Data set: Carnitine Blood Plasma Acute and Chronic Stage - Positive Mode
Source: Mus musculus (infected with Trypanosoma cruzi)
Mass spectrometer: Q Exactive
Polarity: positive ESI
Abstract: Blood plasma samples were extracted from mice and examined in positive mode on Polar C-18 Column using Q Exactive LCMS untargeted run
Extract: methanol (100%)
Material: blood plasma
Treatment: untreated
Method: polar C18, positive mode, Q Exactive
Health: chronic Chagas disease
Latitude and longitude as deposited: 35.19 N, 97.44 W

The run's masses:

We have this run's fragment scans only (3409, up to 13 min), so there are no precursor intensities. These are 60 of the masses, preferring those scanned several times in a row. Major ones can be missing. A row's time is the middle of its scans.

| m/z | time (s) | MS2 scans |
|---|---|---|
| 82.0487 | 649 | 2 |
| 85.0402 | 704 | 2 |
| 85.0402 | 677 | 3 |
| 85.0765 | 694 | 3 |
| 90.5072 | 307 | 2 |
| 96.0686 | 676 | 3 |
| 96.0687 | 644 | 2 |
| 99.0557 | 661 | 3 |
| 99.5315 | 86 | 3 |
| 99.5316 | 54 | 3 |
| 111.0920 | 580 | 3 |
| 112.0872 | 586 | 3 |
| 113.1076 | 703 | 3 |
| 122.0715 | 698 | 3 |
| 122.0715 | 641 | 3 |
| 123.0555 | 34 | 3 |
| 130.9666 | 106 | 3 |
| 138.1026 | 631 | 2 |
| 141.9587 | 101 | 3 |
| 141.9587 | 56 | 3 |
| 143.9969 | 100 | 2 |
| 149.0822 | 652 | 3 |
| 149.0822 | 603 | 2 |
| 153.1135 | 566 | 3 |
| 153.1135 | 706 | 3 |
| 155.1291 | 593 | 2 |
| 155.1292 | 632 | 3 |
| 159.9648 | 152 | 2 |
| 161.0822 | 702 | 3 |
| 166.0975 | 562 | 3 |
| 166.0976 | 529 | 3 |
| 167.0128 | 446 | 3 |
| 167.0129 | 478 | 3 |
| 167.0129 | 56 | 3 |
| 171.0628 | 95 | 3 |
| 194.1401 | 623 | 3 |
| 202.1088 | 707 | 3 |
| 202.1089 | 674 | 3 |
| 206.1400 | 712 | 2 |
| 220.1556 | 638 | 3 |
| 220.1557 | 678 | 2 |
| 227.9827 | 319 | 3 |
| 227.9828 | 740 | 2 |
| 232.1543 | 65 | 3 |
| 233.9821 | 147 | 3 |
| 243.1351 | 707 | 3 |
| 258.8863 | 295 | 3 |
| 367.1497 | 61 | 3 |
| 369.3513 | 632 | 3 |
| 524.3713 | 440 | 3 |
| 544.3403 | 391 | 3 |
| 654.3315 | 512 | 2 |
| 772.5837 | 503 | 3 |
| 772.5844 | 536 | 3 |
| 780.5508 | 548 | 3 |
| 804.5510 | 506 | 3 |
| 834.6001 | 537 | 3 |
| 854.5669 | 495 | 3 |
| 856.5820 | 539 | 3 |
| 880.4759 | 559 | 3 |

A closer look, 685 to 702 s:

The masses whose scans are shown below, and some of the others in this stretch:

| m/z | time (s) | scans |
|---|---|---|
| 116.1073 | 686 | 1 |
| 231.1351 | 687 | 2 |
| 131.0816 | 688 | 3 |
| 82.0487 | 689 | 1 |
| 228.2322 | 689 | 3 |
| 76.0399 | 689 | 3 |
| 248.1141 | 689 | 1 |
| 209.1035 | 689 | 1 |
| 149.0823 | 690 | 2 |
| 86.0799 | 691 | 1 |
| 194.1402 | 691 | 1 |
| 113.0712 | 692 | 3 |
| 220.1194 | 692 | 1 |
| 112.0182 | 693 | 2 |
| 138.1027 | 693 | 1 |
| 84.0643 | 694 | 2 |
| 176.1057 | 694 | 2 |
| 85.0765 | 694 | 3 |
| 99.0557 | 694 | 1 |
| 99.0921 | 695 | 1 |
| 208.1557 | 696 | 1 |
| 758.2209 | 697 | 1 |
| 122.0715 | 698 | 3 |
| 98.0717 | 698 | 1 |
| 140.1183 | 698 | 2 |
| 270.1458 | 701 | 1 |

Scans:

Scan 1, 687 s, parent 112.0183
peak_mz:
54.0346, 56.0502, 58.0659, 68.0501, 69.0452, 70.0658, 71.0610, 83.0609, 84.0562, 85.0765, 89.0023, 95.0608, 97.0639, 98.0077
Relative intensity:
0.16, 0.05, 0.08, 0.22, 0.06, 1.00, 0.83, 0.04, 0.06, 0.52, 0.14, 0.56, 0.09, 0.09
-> Formula: undetermined. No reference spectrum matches.

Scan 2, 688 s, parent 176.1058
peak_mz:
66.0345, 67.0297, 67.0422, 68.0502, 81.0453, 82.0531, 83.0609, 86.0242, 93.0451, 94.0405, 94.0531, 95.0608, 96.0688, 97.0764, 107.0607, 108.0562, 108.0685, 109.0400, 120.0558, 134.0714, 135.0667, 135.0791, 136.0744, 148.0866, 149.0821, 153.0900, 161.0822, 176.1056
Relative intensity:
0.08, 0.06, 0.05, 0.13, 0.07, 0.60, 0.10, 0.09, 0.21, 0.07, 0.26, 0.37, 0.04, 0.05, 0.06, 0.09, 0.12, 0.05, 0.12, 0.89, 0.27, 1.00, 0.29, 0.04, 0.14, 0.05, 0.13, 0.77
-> Small ions: 135.0667 C6H7N4+, 134.0714 C7H8N3+, 120.0558 C6H6N3+, 107.0607 C6H7N2+, 68.0502 C4H6N+, 66.0345 C4H4N+. Formula: undetermined. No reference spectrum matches.

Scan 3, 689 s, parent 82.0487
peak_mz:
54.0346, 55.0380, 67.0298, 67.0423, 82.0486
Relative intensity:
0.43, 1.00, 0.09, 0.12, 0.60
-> Precursor loses HCN to 55.0380. Formula: undetermined. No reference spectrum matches.

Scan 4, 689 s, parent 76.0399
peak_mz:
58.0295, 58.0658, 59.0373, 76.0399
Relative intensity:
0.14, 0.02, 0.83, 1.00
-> Tentative composition C2H6NO2+. Confidence 0.67.
Possible structures for C2H5NO2 [M+H]+ (probability):
- N,N-dihydroxyethenamine, C=CN(O)O (0.11)
- Glycine, NCC(=O)O (0.08)
- Nitroethane, CC[N+](=O)[O-] (0.06)
- 2-hydroxyacetamide, NC(=O)CO (0.05)
- Acetohydroxamic acid, CC(=O)NO (0.04)
- something else (0.66)
Peak assignments:
- 58.0295 C2H4NO+
- 76.0399 C2H6NO2+ precursor

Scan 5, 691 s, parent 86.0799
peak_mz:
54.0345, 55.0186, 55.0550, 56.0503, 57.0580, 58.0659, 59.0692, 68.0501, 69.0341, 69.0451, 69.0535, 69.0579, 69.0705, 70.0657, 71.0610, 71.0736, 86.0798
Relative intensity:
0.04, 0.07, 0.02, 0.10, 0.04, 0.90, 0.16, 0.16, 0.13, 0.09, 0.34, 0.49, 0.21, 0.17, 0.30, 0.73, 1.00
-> Precursor loses NH3 to 69.0535. Formula: undetermined. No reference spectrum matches.

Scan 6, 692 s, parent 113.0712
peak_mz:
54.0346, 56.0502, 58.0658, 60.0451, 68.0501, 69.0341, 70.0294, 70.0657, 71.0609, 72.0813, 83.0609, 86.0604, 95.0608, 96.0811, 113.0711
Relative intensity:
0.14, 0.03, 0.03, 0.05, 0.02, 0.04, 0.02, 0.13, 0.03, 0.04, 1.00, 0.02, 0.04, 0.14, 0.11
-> Likely formula C5H8N2O ([M+H]+, ion C5H9N2O+). Confidence 0.76.
Peak assignments:
- 54.0346 C3H4N+
- 60.0451 C2H6NO+
- 70.0657 C4H8N+
- 83.0609 C4H7N2+
- 95.0608 C5H7N2+
- 113.0711 C5H9N2O+ precursor

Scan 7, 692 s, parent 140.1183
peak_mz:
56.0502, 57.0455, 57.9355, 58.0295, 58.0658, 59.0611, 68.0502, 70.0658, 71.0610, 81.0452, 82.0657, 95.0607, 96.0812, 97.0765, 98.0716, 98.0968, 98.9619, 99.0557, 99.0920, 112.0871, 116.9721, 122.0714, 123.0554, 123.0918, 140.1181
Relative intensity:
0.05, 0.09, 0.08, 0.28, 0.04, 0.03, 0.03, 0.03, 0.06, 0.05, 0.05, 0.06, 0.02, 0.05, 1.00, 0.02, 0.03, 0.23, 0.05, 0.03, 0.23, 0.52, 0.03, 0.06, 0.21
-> Ion formula C7H14N3+; adduct and structure open.

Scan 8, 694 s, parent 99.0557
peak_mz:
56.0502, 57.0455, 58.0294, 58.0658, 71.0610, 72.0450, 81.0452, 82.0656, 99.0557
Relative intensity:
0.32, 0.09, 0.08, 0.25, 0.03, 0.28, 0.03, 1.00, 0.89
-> Likely formula C4H6N2O ([M+H]+, ion C4H7N2O+).

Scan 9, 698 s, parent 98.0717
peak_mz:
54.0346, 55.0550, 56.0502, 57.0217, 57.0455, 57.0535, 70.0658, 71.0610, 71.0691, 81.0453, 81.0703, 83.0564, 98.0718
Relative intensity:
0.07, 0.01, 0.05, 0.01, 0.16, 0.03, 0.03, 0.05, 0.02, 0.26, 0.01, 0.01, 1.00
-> Precursor loses NH3 to 81.0453, HCN to 71.0610. Tentative formulas, best first: C4H8N3+, score 0.90. The first would be C4H7N3 as [M+H]+. If C4H8N3+: peaks explained: 81.0453 C4H5N2+, 71.0610 C3H7N2+, 57.0455 C2H5N2+, 56.0502 C3H6N+, 54.0346 C3H4N+. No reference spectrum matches.

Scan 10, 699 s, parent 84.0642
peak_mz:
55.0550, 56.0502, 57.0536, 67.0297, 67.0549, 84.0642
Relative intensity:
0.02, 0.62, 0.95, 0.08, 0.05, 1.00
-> Precursor loses HCN to 57.0536. Formula: undetermined. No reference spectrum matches.

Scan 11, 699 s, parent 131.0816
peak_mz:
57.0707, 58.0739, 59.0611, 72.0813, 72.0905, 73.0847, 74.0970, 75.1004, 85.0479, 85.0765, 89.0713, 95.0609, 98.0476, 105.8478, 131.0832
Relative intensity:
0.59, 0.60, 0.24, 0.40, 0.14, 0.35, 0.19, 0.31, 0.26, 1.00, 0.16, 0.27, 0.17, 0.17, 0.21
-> Likely formula C5H10N2O2 ([M+H]+, ion C5H11N2O2+). Confidence 0.82.
Peak assignments:
- 57.0707 C4H9+
- 59.0611 C2H7N2+
- 72.0813 C4H10N+
- 85.0765 C4H9N2+
- 89.0713 C3H9N2O+
- 95.0609 C5H7N2+
- 131.0832 C5H11N2O2+ precursor

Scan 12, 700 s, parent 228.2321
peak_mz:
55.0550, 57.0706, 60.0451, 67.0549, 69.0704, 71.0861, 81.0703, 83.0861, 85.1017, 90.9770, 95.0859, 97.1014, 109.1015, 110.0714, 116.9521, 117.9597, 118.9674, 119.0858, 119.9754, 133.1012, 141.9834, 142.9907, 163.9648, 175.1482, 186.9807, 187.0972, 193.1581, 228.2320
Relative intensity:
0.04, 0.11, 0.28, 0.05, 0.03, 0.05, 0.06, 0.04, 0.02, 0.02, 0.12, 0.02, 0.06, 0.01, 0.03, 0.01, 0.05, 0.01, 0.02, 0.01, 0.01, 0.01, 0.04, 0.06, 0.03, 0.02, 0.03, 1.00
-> Likely formula C14H29NO ([M+H]+, ion C14H30NO+). Confidence 0.86.
Possible structures for C14H29NO [M+H]+ (probability):
- Tetradecanamide, CCCCCCCCCCCCCC(N)=O (0.15)
- N-dodecylacetamide, CCCCCCCCCCCCNC(C)=O (0.07)
- something else (0.78)
Peak assignments:
- 55.0550 C4H7+
- 57.0706 C4H9+
- 60.0451 C2H6NO+
- 67.0549 C5H7+
- 69.0704 C5H9+
- 71.0861 C5H11+
- 81.0703 C6H9+
- 83.0861 C6H11+
- 85.1017 C6H13+
- 95.0859 C7H11+
- 97.1014 C7H13+
- 109.1015 C8H13+
- 228.2320 C14H30NO+ precursor

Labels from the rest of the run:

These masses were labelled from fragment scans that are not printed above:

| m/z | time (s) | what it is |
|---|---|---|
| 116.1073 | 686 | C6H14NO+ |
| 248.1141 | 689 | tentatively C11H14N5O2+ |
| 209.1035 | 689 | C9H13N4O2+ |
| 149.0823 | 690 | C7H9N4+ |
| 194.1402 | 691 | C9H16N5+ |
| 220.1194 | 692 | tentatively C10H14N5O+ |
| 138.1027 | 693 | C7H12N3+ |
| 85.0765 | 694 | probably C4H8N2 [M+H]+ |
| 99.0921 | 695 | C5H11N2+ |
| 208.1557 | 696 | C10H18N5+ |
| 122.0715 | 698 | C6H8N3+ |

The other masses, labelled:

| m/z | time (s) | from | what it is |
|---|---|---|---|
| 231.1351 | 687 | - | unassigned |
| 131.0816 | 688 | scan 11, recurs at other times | probably C5H10N2O2 [M+H]+ (perhaps background, or a peak's tail) |
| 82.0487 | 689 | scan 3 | unassigned |
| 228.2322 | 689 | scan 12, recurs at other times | probably C14H29NO [M+H]+ (perhaps background, or a peak's tail) |
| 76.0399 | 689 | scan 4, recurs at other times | tentatively C2H6NO2+ (perhaps background, or a peak's tail) |
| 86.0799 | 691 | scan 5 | unassigned |
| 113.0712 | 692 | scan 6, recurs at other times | probably C5H8N2O [M+H]+ (perhaps background, or a peak's tail) |
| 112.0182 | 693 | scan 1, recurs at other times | unassigned (perhaps background, or a peak's tail) |
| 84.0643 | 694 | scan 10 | unassigned |
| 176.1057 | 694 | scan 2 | unassigned |
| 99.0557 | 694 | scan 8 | probably C4H6N2O [M+H]+ |
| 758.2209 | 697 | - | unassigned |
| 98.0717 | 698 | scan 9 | unassigned |
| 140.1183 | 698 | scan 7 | probably C7H14N3+ |
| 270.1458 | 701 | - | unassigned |